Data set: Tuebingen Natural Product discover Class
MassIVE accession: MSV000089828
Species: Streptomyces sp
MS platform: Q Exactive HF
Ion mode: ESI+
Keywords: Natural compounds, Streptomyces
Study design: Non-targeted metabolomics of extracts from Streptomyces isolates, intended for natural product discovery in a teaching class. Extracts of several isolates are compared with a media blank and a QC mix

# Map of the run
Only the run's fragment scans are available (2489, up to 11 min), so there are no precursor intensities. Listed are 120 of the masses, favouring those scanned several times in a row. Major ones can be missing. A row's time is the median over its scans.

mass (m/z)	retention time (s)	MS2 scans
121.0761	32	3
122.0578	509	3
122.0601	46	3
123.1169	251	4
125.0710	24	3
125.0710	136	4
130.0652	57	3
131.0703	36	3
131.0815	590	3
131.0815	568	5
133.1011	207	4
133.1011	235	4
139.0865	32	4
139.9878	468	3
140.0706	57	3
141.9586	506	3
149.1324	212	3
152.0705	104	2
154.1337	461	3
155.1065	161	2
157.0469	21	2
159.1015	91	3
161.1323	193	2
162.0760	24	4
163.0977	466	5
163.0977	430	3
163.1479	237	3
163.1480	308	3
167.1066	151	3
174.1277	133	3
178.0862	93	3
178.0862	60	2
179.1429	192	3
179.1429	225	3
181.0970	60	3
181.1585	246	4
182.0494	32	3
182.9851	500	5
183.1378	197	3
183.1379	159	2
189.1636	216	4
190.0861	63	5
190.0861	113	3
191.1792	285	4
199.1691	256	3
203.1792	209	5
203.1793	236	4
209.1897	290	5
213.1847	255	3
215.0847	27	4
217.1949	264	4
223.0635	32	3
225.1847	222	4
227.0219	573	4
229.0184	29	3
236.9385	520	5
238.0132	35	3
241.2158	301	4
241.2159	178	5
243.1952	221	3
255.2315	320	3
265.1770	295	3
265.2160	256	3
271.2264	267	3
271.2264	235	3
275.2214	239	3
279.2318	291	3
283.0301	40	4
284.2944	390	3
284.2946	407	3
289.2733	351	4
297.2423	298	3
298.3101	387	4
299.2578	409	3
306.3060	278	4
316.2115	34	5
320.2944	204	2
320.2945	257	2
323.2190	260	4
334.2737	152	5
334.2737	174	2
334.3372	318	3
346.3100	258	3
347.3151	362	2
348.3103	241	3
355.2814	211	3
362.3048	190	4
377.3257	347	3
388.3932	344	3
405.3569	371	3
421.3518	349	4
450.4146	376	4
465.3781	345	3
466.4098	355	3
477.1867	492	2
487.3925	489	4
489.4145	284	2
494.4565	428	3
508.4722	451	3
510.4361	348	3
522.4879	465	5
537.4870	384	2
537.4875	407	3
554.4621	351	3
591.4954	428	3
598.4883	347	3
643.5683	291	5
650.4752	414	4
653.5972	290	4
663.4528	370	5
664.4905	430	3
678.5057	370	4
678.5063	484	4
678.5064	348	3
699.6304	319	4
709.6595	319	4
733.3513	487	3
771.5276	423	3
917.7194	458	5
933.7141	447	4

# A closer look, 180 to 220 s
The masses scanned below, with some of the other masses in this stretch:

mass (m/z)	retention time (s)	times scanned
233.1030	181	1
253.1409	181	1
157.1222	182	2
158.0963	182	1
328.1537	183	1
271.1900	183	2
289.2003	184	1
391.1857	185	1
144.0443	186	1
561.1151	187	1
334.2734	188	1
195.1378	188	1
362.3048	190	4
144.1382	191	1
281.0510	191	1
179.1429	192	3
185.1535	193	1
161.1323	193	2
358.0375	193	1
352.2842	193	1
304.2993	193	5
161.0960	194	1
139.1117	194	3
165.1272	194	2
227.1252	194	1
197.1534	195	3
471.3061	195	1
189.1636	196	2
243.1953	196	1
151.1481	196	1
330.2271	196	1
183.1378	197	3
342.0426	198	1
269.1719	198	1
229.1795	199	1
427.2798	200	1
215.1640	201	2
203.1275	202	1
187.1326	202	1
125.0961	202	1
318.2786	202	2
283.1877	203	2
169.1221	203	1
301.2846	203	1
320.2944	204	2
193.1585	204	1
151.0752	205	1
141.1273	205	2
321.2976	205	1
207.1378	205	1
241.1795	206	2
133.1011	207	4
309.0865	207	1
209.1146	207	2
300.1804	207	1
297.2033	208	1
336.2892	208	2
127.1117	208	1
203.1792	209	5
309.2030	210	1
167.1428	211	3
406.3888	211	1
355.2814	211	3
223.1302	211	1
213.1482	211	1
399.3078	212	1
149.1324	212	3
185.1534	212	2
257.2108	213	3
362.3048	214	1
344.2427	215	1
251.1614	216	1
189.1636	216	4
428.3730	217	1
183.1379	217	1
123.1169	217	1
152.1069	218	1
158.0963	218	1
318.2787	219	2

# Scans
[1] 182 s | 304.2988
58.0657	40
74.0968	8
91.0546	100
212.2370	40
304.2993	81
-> [M]+ of C21H38N: Benzododecinium, CCCCCCCCCCCC[N+](C)(C)Cc1ccccc1, or an isomer much like it. Class: Benzene and substituted derivatives.

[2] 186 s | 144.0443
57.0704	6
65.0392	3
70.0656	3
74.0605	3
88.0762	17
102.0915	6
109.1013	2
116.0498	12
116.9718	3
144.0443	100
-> Precursor loses CO to 116.0498. Composition C9H6NO+; not identified further.

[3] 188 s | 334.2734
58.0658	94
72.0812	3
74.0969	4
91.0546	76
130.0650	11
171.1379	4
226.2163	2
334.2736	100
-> C21H36NO2+; most likely C21H36NO2 as [M]+. No structure assigned. Class: Benzene and substituted derivatives.

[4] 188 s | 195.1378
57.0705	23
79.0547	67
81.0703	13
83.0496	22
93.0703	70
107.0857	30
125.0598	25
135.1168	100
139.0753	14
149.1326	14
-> Composition C12H19O2+; not identified further.

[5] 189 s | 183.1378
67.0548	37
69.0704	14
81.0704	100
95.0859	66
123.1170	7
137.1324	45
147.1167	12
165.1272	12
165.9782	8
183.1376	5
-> Composition C11H19O2+; not identified further.

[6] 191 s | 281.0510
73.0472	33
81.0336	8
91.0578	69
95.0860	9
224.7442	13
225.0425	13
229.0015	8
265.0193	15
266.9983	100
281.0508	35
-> Likely siloxane background ion.

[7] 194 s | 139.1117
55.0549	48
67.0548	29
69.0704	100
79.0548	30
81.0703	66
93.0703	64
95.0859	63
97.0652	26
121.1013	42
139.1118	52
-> Peaks explained: 121.1013 C9H13+, 95.0859 C7H11+, 93.0703 C7H9+, 81.0703 C6H9+, 69.0704 C5H9+, 55.0549 C4H7+. Composition C9H15O+; not identified further.

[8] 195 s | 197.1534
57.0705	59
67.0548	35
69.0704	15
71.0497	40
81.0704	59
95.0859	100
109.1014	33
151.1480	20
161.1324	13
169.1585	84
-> Composition C12H21O2+; not identified further.

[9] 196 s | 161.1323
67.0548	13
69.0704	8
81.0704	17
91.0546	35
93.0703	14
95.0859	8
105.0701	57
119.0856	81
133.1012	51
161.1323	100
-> Composition C12H17+; not identified further.

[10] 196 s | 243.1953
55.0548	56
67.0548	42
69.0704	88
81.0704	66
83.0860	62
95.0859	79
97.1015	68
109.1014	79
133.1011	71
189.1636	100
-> Assigned product ions: 189.1636 C14H21+, 69.0704 C5H9+. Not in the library, but it fragments like 12-Hydroxy lauric acid (O=C(O)CCCCCCCCCCCO) offset by +26.0157 = +C2H2. So [M+H]+ of C14H26O3. Reads as C2H2 more (two carbons and a double bond). The link is tentative.

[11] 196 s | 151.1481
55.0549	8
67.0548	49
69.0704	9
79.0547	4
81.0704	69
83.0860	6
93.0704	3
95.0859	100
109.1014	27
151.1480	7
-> Composition C11H19+; not identified further.

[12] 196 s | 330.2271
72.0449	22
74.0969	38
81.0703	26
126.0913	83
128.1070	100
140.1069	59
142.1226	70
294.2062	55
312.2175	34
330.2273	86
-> Composition C17H32NO5+; not identified further.

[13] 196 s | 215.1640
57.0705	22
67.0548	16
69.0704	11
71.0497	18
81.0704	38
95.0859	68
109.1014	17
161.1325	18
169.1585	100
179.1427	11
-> C12H23O3+; most likely C12H22O3 as [M+H]+. No structure assigned.
Structure candidates for C12H22O3 [M+H]+, most likely first: 5-oxododecanoic Acid, CCCCCCCC(=O)CCCC(=O)O, p=0.41; not listed, p=0.59

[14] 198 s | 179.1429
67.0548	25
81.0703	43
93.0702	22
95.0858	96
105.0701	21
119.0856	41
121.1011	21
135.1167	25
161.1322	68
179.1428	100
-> Level 3: related to the [M+H-2H2O]+ ion of 10-Hydroxydecanoic acid, O=C(O)CCCCCCCCCO, with +C2H2 (+26.0157 Da). That gives C12H19O+. Likely change: C2H2 more (two carbons and a double bond). The formula is firmer than the structure.

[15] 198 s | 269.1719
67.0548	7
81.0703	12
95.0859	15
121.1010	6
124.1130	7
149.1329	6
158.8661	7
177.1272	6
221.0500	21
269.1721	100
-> Fragments with one fitting formula: 67.0548 C5H7+.

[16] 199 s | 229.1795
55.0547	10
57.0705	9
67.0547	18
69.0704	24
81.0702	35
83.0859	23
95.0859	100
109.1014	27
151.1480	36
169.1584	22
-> C13H25O3+; most likely C13H24O3 as [M+H]+. No structure assigned.

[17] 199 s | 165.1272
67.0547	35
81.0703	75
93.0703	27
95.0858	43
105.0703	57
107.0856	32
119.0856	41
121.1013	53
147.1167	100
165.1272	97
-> Precursor loses H2O to 147.1167, C2H6O to 119.0856. C11H17O+; most likely C11H16O as [M+H]+. No structure assigned. Class: Organooxygen compounds.
Structure candidates for C11H16O [M+H]+, most likely first: bicyclo[5.3.1]undec-7-en-2-one, O=C1CCCCC2=CCCC1C2, p=0.10; not listed, p=0.90

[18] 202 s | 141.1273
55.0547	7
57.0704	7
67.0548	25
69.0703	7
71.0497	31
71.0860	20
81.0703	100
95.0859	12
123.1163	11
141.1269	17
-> Fragments: 81.0703 C6H9+, 71.0497 C4H7O+, 67.0548 C5H7+. Composition C9H17O+; not identified further. Class: Organooxygen compounds.

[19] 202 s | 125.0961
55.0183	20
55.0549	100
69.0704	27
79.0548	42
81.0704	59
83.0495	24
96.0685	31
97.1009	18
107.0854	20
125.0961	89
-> Composition C8H13O+; not identified further. May be an in-source fragment.

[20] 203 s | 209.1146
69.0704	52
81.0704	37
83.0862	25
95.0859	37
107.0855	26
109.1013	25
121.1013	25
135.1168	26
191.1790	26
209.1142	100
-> Composition C10H18NaO3+; not identified further. This ion alone may not settle the call.

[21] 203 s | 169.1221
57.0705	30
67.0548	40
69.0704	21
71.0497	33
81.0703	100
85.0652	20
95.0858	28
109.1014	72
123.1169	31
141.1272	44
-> Composition C10H17O2+; not identified further.

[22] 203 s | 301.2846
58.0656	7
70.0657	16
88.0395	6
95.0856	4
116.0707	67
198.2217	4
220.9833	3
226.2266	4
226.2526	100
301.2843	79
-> Precursor loses C2H5NO2 to 226.2526. Tentatively 2-[3-(dodecylamino)propylamino]acetic acid, CCCCCCCCCCCCNCCCNCC(=O)O or a related isomer (C17H36N2O2, [M+H]+). Class: Carboxylic acids and derivatives.

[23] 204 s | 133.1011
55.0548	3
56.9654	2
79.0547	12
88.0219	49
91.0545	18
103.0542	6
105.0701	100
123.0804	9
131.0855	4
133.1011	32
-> Peaks explained: 105.0701 C8H9+, 91.0545 C7H7+. Composition C10H13+; not identified further.

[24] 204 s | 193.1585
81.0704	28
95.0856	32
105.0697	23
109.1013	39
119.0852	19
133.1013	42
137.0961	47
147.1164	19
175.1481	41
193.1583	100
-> Composition C13H21O+; not identified further.

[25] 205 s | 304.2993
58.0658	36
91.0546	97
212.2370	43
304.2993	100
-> Fragment formulas: 212.2370 C14H30N+, 91.0546 C7H7+. [M]+ of C21H38N: Benzododecinium, CCCCCCCCCCCC[N+](C)(C)Cc1ccccc1, or an isomer much like it. Class: Benzene and substituted derivatives.

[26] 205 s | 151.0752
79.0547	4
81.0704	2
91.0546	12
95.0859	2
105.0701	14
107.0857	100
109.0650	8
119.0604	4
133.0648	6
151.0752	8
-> C9H11O2+; most likely C9H10O2 as [M+H]+. No structure assigned. Class: Benzene and substituted derivatives.
Structure candidates for C9H10O2 [M+H]+, most likely first: 3,4-Dimethylbenzoic acid, Cc1ccc(C(=O)O)cc1C, p=0.23; Hydrocinnamic acid, O=C(O)CCc1ccccc1, p=0.09; 3,5-dimethylbenzoic acid, Cc1cc(C)cc(C(=O)O)c1, p=0.08; 2,3-dimethylbenzoic acid, Cc1cccc(C(=O)O)c1C, p=0.07; 2,4-dimethylbenzoic acid, Cc1ccc(C(=O)O)c(C)c1, p=0.05; not listed, p=0.48

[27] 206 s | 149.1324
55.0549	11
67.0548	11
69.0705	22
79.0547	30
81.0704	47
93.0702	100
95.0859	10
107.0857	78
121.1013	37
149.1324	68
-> Fragments: 107.0857 C8H11+, 93.0702 C7H9+, 81.0704 C6H9+. Composition C11H17+; not identified further.

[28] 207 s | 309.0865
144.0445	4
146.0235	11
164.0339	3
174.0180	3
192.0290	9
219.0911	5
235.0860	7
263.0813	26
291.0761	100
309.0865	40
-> Peaks explained: 291.0761 C17H11N2O3+, 263.0813 C16H11N2O2+. C17H13N2O4+; most likely C17H12N2O4 as [M+H]+. No structure assigned.

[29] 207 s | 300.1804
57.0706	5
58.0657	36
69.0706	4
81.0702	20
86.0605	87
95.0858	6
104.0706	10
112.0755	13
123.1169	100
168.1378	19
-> Composition C15H26NO5+; not identified further. Class: Fatty Acyls.

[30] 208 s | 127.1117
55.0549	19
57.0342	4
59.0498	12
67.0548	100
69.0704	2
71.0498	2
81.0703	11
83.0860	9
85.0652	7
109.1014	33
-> Peaks explained: 109.1014 C8H13+, 83.0860 C6H11+, 81.0703 C6H9+, 67.0548 C5H7+, 59.0498 C3H7O+, 55.0549 C4H7+. Composition C8H15O+; not identified further.

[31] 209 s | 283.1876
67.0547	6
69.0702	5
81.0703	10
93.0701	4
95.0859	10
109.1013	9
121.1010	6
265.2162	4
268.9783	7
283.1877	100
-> Fragment formulas: 95.0859 C7H11+, 81.0703 C6H9+. C14H28NaO4+; most likely C14H28O4 as [M+Na]+. No structure assigned.

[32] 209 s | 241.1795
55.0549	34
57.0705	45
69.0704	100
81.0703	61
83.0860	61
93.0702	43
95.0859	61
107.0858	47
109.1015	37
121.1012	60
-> Fragment formulas: 95.0859 C7H11+, 83.0860 C6H11+, 81.0703 C6H9+, 69.0704 C5H9+. Composition C14H25O3+; not identified further.
Structure candidates for C14H26O4 [M+H-H2O]+, most likely first: Tetradecanedioic acid, O=C(O)CCCCCCCCCCCCC(=O)O, p=0.41; not listed, p=0.59

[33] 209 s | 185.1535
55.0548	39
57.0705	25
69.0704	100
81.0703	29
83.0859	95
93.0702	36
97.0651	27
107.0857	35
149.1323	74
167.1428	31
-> Precursor loses H2O to 167.1428, 2 H2O to 149.1323. Assigned product ions: 149.1323 C11H17+, 107.0857 C8H11+, 93.0702 C7H9+, 83.0859 C6H11+, 69.0704 C5H9+, 55.0548 C4H7+. [M+H]+ of C11H20O2; probably delta-Undecalactone, CCCCCCC1CCCC(=O)O1 or a near isomer.
Structure candidates, most likely first: delta-Undecalactone, CCCCCCC1CCCC(=O)O1 as [M+H]+, p=0.22; 11-hydroxyundecanoic acid, O=C(O)CCCCCCCCCCO as [M+H-H2O]+, p=0.06; CCCCCCC1(C)CCC(=O)O1 as [M+H]+, p=0.04; not listed, p=0.68

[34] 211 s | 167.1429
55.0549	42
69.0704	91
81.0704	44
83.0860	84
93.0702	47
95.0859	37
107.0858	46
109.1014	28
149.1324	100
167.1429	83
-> Composition C11H19O+; not identified further.

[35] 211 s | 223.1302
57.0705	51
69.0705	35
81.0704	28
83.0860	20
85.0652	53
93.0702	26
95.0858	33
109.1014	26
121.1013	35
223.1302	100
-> Composition C11H20NaO3+; not identified further. This ion alone may not settle the call.

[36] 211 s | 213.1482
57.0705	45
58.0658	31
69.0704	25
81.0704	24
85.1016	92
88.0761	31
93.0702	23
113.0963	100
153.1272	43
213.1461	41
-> Composition C12H21O3+; not identified further.

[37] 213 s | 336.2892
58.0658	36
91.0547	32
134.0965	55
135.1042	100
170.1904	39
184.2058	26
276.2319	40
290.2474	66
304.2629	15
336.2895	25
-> Fragment formulas: 276.2319 C18H30NO+, 184.2058 C12H26N+, 170.1904 C11H24N+, 134.0965 C9H12N+, 91.0547 C7H7+, 58.0658 C3H8N+. Composition C21H38NO2+; not identified further.

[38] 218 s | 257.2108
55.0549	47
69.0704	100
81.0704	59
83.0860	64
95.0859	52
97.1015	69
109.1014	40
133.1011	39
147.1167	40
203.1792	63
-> Assigned ions: 203.1792 C15H23+, 97.1015 C7H13+, 83.0860 C6H11+, 69.0704 C5H9+. Level 3: related to the [M+H]+ ion of 16-hydroxypalmitic acid, O=C(O)CCCCCCCCCCCCCCCO, with -CH4 (-16.0313 Da). That gives C15H28O3 ([M+H]+). The formula is firmer than the structure.

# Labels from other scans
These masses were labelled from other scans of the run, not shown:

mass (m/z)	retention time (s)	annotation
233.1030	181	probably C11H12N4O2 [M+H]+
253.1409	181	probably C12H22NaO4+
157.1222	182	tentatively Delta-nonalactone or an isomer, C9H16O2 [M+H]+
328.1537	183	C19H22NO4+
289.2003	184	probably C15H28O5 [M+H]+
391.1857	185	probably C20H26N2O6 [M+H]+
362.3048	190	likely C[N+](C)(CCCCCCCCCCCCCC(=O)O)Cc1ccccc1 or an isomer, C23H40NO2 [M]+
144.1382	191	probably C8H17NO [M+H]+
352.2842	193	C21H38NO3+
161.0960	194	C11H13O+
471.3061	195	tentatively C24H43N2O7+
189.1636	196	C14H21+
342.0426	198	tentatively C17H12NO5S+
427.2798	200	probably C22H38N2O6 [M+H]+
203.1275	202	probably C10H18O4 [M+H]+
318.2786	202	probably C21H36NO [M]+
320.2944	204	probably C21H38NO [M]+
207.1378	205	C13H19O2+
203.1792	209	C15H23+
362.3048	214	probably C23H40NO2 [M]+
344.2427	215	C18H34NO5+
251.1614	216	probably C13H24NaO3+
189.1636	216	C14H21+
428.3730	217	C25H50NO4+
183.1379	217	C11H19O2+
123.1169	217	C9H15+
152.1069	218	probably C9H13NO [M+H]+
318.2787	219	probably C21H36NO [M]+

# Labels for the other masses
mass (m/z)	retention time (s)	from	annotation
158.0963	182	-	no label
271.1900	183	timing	probably [M+H-H2O]+ of the molecule that gives 289.2003 (C15H28O5)
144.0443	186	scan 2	probably C9H6NO+
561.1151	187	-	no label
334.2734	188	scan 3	probably C21H36NO2 [M]+
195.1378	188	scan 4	C12H19O2+
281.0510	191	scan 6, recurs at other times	probably a siloxane background ion (perhaps background, or a peak's tail)
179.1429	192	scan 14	C12H19O+
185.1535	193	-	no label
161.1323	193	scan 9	C12H17+
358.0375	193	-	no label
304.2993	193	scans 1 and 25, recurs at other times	Benzododecinium or an isomer, C21H38N [M]+, usually a lab contaminant (perhaps background, or a peak's tail)
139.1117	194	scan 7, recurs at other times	C9H15O+ (perhaps background, or a peak's tail)
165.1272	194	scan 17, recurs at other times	probably C11H16O [M+H]+ (perhaps background, or a peak's tail)
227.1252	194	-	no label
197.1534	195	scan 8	C12H21O2+
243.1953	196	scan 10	probably C14H26O3 [M+H]+
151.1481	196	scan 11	C11H19+
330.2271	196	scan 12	C17H32NO5+
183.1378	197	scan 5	C11H19O2+
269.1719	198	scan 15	no label
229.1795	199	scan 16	probably C13H24O3 [M+H]+
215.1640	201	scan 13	probably C12H22O3 [M+H]+
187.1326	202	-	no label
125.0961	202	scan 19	C8H13O+
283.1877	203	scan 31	probably C14H28O4 [M+Na]+
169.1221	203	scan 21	C10H17O2+
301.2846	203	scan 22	tentatively 2-[3-(dodecylamino)propylamino]acetic acid or an isomer, C17H36N2O2 [M+H]+, usually a lab contaminant
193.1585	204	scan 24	C13H21O+
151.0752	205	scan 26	probably C9H10O2 [M+H]+
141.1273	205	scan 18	C9H17O+
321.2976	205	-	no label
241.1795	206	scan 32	C14H25O3+
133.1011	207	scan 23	C10H13+
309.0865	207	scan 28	probably C17H12N2O4 [M+H]+
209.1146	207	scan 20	probably C10H18NaO3+
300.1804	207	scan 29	C15H26NO5+
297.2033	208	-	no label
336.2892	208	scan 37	C21H38NO2+
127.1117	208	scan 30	C8H15O+
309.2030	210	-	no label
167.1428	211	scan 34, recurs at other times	C11H19O+ (perhaps background, or a peak's tail)
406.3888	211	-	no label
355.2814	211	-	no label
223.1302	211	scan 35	probably C11H20NaO3+
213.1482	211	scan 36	C12H21O3+
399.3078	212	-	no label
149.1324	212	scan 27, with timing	probably [M+H-2H2O]+ of the molecule that gives 185.1534 (likely delta-Undecalactone or an isomer)
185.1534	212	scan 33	likely delta-Undecalactone or an isomer, C11H20O2 [M+H]+
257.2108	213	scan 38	probably C15H28O3 [M+H]+
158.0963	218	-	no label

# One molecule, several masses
- At 184 s, 2 masses probably come from one molecule, C15H28O5: 289.2003 [M+H]+ and 271.1900 [M+H-H2O]+.
- At 212 s, 2 masses probably come from one molecule, likely delta-Undecalactone or an isomer (C11H20O2): 185.1534 [M+H]+ and 149.1324 [M+H-2H2O]+.